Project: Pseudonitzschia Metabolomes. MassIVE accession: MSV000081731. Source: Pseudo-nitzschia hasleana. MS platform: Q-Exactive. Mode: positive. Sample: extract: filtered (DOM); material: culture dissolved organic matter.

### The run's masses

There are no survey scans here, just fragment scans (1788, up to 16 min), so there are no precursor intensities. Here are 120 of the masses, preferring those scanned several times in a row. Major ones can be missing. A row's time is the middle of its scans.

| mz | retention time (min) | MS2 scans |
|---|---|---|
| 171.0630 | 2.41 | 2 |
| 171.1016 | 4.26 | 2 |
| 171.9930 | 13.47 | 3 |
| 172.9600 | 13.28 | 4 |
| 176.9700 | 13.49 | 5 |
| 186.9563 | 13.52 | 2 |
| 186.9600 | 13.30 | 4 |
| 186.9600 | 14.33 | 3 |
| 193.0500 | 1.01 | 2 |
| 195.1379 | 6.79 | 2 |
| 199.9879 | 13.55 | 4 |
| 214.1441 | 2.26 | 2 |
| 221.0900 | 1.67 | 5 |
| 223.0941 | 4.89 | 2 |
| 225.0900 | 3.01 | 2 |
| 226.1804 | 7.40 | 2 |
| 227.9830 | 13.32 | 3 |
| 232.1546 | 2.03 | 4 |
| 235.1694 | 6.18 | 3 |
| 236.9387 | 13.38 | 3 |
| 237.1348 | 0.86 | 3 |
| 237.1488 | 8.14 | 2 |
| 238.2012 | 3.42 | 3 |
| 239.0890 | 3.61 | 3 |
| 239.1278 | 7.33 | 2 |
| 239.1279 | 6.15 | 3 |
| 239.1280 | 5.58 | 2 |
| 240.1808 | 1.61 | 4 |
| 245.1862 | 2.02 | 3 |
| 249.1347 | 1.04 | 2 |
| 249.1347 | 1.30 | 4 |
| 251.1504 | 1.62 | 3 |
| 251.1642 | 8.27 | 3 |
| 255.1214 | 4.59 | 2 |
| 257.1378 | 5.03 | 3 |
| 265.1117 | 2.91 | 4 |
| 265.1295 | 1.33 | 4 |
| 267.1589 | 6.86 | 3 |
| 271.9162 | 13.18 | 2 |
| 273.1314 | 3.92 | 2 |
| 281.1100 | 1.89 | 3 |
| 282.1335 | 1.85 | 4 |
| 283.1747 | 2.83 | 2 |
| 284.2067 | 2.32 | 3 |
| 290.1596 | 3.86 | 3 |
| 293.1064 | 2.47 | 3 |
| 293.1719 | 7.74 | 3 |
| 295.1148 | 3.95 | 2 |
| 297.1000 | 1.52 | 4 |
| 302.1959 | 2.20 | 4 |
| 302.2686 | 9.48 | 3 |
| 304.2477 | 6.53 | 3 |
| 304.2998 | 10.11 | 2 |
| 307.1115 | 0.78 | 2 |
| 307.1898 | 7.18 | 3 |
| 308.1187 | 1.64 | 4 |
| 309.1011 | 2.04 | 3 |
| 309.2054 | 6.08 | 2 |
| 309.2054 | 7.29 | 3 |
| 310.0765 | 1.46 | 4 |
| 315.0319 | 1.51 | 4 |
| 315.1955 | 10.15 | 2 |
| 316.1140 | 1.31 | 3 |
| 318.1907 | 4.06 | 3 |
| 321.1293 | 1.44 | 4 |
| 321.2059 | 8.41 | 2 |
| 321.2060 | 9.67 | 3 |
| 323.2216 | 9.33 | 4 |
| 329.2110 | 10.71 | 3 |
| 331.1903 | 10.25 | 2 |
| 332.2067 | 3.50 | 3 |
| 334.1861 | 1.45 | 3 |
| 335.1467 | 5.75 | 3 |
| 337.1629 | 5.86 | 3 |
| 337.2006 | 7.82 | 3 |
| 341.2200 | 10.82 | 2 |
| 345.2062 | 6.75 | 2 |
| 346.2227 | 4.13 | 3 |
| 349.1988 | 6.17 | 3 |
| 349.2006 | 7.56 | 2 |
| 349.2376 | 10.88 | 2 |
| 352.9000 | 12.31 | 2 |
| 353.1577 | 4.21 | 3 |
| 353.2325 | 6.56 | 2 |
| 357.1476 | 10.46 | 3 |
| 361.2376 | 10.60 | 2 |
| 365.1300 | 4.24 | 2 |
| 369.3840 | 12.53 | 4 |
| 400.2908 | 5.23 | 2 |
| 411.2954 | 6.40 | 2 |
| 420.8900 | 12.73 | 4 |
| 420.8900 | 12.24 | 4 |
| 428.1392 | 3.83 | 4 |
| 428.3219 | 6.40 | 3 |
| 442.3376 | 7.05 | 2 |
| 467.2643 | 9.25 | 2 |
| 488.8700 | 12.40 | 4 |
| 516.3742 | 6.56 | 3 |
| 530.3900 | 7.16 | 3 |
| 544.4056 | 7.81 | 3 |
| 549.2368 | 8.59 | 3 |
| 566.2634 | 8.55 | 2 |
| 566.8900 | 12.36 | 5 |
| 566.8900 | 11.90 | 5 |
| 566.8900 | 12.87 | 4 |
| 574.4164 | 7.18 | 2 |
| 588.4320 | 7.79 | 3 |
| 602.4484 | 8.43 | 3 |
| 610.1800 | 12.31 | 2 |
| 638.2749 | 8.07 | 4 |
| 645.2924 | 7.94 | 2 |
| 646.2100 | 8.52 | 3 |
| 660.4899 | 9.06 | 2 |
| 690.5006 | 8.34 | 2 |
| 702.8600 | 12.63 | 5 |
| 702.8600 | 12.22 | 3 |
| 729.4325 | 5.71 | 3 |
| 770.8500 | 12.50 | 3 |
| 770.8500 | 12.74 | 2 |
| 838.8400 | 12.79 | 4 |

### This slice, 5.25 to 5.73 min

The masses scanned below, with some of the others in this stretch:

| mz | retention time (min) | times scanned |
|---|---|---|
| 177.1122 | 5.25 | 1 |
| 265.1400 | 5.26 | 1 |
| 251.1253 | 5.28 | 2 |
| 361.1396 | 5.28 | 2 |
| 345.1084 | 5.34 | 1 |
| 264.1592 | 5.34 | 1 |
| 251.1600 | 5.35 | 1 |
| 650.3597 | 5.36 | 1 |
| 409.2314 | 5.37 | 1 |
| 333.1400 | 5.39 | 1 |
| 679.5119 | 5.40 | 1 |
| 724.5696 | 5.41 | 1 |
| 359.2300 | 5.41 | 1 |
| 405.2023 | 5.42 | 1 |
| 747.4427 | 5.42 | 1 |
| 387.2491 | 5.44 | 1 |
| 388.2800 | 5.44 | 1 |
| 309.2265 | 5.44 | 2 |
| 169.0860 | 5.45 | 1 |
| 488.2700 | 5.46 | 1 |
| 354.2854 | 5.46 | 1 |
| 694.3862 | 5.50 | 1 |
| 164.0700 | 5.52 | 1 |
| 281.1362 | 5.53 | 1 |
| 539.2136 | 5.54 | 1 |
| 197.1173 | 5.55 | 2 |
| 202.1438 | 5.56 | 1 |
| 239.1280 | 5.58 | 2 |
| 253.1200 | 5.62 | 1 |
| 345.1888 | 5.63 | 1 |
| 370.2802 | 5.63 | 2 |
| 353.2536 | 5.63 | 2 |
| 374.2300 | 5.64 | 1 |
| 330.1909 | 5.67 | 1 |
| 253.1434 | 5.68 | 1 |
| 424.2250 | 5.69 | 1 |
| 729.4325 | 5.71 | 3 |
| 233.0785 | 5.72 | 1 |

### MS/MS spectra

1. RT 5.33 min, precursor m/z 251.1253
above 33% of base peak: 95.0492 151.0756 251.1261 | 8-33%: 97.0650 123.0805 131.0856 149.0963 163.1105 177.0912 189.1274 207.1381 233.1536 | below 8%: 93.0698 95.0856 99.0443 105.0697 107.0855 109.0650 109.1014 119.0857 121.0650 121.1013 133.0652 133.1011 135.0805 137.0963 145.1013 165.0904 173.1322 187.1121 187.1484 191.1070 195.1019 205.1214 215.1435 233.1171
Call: Ion C12H20NaO4+, likely [M+Na]+ of C12H20O4; structure open.
Peaks: m/z 93.0698 C7H9+; m/z 95.0492 C6H7O+; m/z 95.0856 C7H11+; m/z 97.0650 C6H9O+; m/z 99.0443 C5H7O2+; m/z 105.0697 C8H9+; m/z 107.0855 C8H11+; m/z 109.1014 C8H13+; m/z 119.0857 C9H11+; m/z 121.0650 C8H9O+; m/z 121.1013 C9H13+; m/z 123.0805 C8H11O+; m/z 131.0856 C10H11+; m/z 133.0652 C9H9O+; m/z 135.0805 C9H11O+; m/z 137.0963 C9H13O+; m/z 145.1013 C11H13+; m/z 149.0963 C10H13O+; m/z 151.0756 C9H11O2+; m/z 177.0912 C11H13O2+; m/z 191.1070 C12H15O2+; m/z 195.1019 C11H15O3+; m/z 251.1261 precursor

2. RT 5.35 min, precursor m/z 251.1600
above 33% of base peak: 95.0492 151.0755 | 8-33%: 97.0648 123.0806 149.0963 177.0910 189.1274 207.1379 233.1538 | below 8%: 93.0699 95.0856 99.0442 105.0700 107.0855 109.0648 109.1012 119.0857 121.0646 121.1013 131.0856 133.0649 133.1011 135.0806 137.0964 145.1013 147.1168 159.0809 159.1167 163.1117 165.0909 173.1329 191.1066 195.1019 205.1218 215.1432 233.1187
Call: Small ions: 97.0648 C6H9O+.

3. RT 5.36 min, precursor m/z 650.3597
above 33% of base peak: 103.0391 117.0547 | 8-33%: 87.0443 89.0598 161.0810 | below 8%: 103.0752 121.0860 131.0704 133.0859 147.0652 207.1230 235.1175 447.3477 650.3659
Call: [M+NH4]+ of C27H52O16, probably COC(=O)COCCOCCOCCOCCOCCOCCOCCOCCOCCOCCOCCOCC(=O)O. Likely class: Carboxylic acids and derivatives.
Peaks: m/z 87.0443 C4H7O2+; m/z 89.0598 C4H9O2+; m/z 103.0391 C4H7O3+; m/z 117.0547 C5H9O3+ (piece *CCOCC(=O)OC); m/z 133.0859 C6H13O3+; m/z 147.0652 C6H11O4+; m/z 161.0810 C7H13O4+ (piece *CCOCCOCC(=O)OC); m/z 650.3659 precursor
Ranked candidates for C27H52O16 [M+NH4]+: COC(=O)COCCOCCOCCOCCOCCOCCOCCOCCOCCOCCOCCOCC(=O)O 71%; other 29%

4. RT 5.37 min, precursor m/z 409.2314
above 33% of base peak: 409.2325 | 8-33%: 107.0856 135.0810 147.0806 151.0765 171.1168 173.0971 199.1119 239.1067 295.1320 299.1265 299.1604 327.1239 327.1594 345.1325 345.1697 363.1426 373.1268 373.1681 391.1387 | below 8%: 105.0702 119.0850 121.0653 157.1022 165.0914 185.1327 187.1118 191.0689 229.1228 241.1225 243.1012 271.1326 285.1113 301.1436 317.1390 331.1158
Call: Small ions: 171.1168 C13H15+, 135.0810 C9H11O+, 121.0653 C8H9O+, 119.0850 C9H11+, 107.0856 C8H11+, 105.0702 C8H9+.

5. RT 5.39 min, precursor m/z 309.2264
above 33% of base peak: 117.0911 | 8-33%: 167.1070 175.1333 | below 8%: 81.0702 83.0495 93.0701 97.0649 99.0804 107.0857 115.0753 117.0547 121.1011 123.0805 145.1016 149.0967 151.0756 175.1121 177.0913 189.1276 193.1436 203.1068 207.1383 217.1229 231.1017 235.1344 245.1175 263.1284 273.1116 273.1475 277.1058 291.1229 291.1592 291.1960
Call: Ion formula probably C15H33O6+. This scan alone may not settle the call.
Peaks: m/z 99.0804 C6H11O+; m/z 115.0753 C6H11O2+; m/z 117.0911 C6H13O2+; m/z 151.0756 C9H11O2+; m/z 167.1070 C10H15O2+; m/z 175.1333 C9H19O3+
Ranked candidates for C15H32O6 [M+H]+: PPG (5), CC(O)COC(C)COC(C)COC(C)COC(C)CO 13%; CC(O)COC(C)COCC(C)OCC(C)OCC(C)O 4%; other 83%

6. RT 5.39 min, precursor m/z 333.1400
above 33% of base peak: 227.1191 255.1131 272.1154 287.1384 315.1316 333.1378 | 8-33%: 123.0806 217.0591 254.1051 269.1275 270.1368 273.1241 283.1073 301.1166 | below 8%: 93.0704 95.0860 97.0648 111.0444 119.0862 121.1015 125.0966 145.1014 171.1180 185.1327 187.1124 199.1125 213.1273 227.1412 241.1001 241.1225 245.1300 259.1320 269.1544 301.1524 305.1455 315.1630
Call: Small ions: 125.0966 C8H13O+, 123.0806 C8H11O+, 121.1015 C9H13+, 119.0862 C9H11+, 111.0444 C6H7O2+, 97.0648 C6H9O+, 95.0860 C7H11+, 93.0704 C7H9+.

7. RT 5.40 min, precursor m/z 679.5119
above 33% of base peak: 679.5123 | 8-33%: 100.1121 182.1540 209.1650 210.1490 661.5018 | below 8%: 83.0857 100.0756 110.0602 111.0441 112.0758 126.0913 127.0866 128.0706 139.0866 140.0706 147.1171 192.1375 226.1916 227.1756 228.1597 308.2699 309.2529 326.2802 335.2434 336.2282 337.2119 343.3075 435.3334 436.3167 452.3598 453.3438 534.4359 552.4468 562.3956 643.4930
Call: Tentatively O=C1CCCCC(=O)NCCCCCCNC(=O)CCCCC(=O)NCCCCCCNC(=O)CCCCC(=O)NCCCCCCN1 or a related isomer (C36H66N6O6, [M+H]+). Likely class: Lactams.
Peaks: m/z 83.0857 C6H11+; m/z 100.1121 C6H14N+; m/z 111.0441 C6H7O2+; m/z 127.0866 C6H11N2O+; m/z 128.0706 C6H10NO2+; m/z 139.0866 C7H11N2O+; m/z 140.0706 C7H10NO2+; m/z 182.1540 C11H20NO+; m/z 209.1650 C12H21N2O+; m/z 210.1490 C12H20NO2+; m/z 226.1916 C12H24N3O+; m/z 227.1756 C12H23N2O2+; m/z 228.1597 C12H22NO3+; m/z 326.2802 C18H36N3O2+; m/z 336.2282 C18H30N3O3+; m/z 337.2119 C18H29N2O4+; m/z 343.3075 C18H39N4O2+; m/z 435.3334 C24H43N4O3+; m/z 436.3167 C24H42N3O4+; m/z 452.3598 C24H46N5O3+; m/z 453.3438 C24H45N4O4+; m/z 552.4468 C30H58N5O4+; m/z 562.3956 C30H52N5O5+; m/z 661.5018 C36H65N6O5+ loss of H2O; m/z 679.5123 precursor
Ranked candidates for C36H66N6O6 [M+H]+: O=C1CCCCC(=O)NCCCCCCNC(=O)CCCCC(=O)NCCCCCCNC(=O)CCCCC(=O)NCCCCCCN1 35%; other 65%

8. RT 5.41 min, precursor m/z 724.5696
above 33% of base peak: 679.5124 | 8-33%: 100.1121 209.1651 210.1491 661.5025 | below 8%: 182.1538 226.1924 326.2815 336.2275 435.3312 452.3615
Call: Neutral losses: C2H7N to 679.5124. Small ions: 100.1121 C6H14N+.

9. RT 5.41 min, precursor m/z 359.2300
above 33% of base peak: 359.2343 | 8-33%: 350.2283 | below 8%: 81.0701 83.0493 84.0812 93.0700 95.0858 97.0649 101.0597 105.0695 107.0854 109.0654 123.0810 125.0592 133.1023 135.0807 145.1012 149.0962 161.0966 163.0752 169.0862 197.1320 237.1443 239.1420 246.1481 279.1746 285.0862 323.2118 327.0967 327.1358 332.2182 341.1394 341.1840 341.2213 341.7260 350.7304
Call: Neutral losses: HCN to 332.2182. Small ions: 149.0962 C10H13O+, 135.0807 C9H11O+, 123.0810 C8H11O+, 109.0654 C7H9O+, 107.0854 C8H11+, 105.0695 C8H9+, 97.0649 C6H9O+, 95.0858 C7H11+, 93.0700 C7H9+, 84.0812 C5H10N+, 81.0701 C6H9+.

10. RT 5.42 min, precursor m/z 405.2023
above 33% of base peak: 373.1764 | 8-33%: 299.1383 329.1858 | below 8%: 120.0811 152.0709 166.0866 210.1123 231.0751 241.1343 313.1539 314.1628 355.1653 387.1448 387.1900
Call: Ion C21H29N2O6+, likely [M+H]+ of C21H28N2O6; structure open.
Peaks: m/z 210.1123 C11H16NO3+; m/z 241.1343 C15H17N2O+; m/z 299.1383 C17H19N2O3+; m/z 313.1539 C18H21N2O3+ loss of C3H8O3; m/z 329.1858 C19H25N2O3+ loss of C2H4O3; m/z 373.1764 C20H25N2O5+ loss of CH4O; m/z 387.1900 C21H27N2O5+ loss of H2O

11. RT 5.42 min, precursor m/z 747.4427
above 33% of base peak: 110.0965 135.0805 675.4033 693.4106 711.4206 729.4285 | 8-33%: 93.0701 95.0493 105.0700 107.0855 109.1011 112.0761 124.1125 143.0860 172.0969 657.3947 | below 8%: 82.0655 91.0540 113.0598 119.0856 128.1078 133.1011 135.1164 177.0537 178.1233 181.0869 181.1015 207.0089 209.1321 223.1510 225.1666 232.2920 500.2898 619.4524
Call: Ion C40H63N2O11+, likely [M+H]+ of C40H62N2O11; structure open.
Peaks: m/z 82.0655 C5H8N+; m/z 91.0540 C7H7+; m/z 93.0701 C7H9+; m/z 95.0493 C6H7O+; m/z 105.0700 C8H9+; m/z 107.0855 C8H11+; m/z 109.1011 C8H13+; m/z 110.0965 C7H12N+; m/z 112.0761 C6H10NO+; m/z 113.0598 C6H9O2+; m/z 119.0856 C9H11+; m/z 124.1125 C8H14N+; m/z 128.1078 C7H14NO+; m/z 133.1011 C10H13+; m/z 135.0805 C9H11O+; m/z 135.1164 C10H15+; m/z 143.0860 C11H11+; m/z 172.0969 C8H14NO3+; m/z 178.1233 C11H16NO+; m/z 181.0869 C10H13O3+; m/z 181.1015 C14H13+; m/z 209.1321 C16H17+; m/z 657.3947 C33H57N2O11+ loss of C7H6; m/z 675.4033 C40H55N2O7+; m/z 693.4106 C40H57N2O8+ loss of 3 H2O; m/z 711.4206 C40H59N2O9+ loss of 2 H2O

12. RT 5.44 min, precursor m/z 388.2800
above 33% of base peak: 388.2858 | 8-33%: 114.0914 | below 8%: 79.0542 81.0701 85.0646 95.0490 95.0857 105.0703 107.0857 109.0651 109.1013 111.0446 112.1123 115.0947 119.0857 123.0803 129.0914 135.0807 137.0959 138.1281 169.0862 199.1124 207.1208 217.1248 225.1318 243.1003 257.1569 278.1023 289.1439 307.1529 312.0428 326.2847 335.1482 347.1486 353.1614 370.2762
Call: Small ions: 138.1281 C9H16N+, 135.0807 C9H11O+, 129.0914 C7H13O2+, 119.0857 C9H11+, 114.0914 C6H12NO+, 112.1123 C7H14N+, 111.0446 C6H7O2+, 109.1013 C8H13+, 109.0651 C7H9O+, 107.0857 C8H11+, 105.0703 C8H9+, 95.0857 C7H11+, 81.0701 C6H9+, 79.0542 C6H7+.

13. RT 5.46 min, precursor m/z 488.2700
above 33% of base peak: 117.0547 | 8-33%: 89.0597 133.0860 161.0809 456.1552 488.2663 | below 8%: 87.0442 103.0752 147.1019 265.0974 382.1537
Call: Tentatively COC(=O)COCCOCCOCCOCCOCCOCCOCCOCC(=O)OC or a related isomer (C20H38O12, [M+NH4]+). Likely class: Carboxylic acids and derivatives.
Peaks: m/z 89.0597 C4H9O2+; m/z 117.0547 C5H9O3+; m/z 133.0860 C6H13O3+; m/z 161.0809 C7H13O4+; m/z 488.2663 precursor
Ranked candidates for C20H38O12 [M+NH4]+: COC(=O)COCCOCCOCCOCCOCCOCCOCCOCC(=O)OC 35%; O=C(O)CCOCCOCCOCCOCCOCCOCCOCCOCCC(=O)O 10%; other 55%

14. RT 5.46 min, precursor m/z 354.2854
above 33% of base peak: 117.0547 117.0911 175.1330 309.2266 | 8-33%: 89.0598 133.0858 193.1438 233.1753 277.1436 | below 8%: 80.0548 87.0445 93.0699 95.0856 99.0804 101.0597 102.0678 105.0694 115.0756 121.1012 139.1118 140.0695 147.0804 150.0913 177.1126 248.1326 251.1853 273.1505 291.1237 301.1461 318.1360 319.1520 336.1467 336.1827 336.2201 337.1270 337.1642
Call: Ion formula probably C17H40NO6+.
Peaks: m/z 87.0445 C4H7O2+; m/z 89.0598 C4H9O2+; m/z 115.0756 C6H11O2+; m/z 117.0547 C5H9O3+; m/z 117.0911 C6H13O2+; m/z 133.0858 C6H13O3+; m/z 175.1330 C9H19O3+; m/z 193.1438 C9H21O4+; m/z 309.2266 C15H33O6+ loss of C2H7N

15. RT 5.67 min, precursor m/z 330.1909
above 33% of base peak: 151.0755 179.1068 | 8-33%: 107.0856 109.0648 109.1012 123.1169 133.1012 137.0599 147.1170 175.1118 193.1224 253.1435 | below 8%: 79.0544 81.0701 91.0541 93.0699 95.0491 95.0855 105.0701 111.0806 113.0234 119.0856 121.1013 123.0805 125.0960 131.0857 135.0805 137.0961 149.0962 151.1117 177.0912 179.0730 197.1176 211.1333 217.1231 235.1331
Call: Ion C16H28NO6+, likely [M+NH4]+ of C16H24O6; structure open.
Peaks: m/z 81.0701 C6H9+; m/z 93.0699 C7H9+; m/z 105.0701 C8H9+; m/z 107.0856 C8H11+; m/z 109.0648 C7H9O+; m/z 109.1012 C8H13+; m/z 113.0234 C5H5O3+; m/z 119.0856 C9H11+; m/z 123.0805 C8H11O+; m/z 123.1169 C9H15+; m/z 133.1012 C10H13+; m/z 135.0805 C9H11O+; m/z 137.0599 C8H9O2+; m/z 137.0961 C9H13O+; m/z 147.1170 C11H15+; m/z 149.0962 C10H13O+; m/z 151.0755 C9H11O2+; m/z 151.1117 C10H15O+; m/z 175.1118 C12H15O+; m/z 177.0912 C11H13O2+; m/z 179.1068 C11H15O2+; m/z 193.1224 C12H17O2+; m/z 235.1331 C14H19O3+; m/z 253.1435 C14H21O4+ loss of C2H7NO2

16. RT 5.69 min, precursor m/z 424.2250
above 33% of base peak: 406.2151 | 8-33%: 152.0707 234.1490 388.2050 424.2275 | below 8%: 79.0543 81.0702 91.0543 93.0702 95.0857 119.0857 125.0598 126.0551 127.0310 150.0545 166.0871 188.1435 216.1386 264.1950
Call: Ion C23H35ClNO4+, likely [M+H]+ of C23H34ClNO4; structure open.
Peaks: m/z 126.0551 C6H8NO2+; m/z 152.0707 C8H10NO2+; m/z 234.1490 C14H20NO2+; m/z 388.2050 C23H31ClNO2+ loss of 2 H2O; m/z 406.2151 C23H33ClNO3+ loss of H2O; m/z 424.2275 precursor

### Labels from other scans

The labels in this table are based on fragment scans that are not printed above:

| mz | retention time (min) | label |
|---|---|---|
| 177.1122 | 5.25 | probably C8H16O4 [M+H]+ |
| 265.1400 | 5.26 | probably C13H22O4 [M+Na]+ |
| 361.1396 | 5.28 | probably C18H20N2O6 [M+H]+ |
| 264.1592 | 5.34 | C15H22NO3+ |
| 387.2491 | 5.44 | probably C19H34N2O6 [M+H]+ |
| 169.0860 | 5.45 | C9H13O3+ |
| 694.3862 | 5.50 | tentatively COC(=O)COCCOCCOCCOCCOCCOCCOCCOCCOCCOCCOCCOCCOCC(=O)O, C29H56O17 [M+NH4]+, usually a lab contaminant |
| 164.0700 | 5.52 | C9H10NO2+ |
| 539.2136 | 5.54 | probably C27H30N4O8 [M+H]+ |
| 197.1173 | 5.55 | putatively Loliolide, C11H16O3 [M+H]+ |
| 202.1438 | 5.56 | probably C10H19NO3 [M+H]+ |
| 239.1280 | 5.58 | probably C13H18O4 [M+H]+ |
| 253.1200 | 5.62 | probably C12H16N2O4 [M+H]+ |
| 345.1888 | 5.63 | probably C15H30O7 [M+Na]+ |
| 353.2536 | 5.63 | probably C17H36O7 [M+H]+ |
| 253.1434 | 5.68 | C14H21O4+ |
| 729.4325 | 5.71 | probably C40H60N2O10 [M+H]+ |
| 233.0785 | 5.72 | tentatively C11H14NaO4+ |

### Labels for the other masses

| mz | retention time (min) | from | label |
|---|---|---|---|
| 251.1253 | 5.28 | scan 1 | probably C12H20O4 [M+Na]+ |
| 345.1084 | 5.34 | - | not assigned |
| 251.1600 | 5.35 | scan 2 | not assigned |
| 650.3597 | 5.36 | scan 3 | likely COC(=O)COCCOCCOCCOCCOCCOCCOCCOCCOCCOCCOCCOCC(=O)O, C27H52O16 [M+NH4]+, usually a lab contaminant |
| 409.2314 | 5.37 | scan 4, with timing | probably [M+Na]+ of the molecule that gives 387.2491 (C19H34N2O6) |
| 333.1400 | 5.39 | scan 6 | not assigned |
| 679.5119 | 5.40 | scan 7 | tentatively O=C1CCCCC(=O)NCCCCCCNC(=O)CCCCC(=O)NCCCCCCNC(=O)CCCCC(=O)NCCCCCCN1 or an isomer, C36H66N6O6 [M+H]+, usually a lab contaminant |
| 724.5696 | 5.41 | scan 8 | not assigned |
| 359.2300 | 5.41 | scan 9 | not assigned |
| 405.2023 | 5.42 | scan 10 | probably C21H28N2O6 [M+H]+ |
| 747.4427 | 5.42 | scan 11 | probably C40H62N2O11 [M+H]+ |
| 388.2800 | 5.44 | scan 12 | not assigned |
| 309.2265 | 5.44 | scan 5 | tentatively C15H33O6+ |
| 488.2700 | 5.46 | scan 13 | tentatively COC(=O)COCCOCCOCCOCCOCCOCCOCCOCC(=O)OC or an isomer, C20H38O12 [M+NH4]+, usually a lab contaminant |
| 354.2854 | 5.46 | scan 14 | tentatively C17H40NO6+ |
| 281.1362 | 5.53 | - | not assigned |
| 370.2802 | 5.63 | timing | probably [M+NH4]+ of the molecule that gives 353.2536 (C17H36O7) |
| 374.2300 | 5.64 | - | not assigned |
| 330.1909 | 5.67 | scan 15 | probably C16H24O6 [M+NH4]+ |
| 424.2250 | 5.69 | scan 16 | probably C23H34ClNO4 [M+H]+ |

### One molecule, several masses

- At 5.44 min, 2 masses probably come from one molecule, C19H34N2O6: 387.2491 [M+H]+ and 409.2314 [M+Na]+.
- At 5.63 min, 2 masses probably come from one molecule, C17H36O7: 353.2536 [M+H]+ and 370.2802 [M+NH4]+.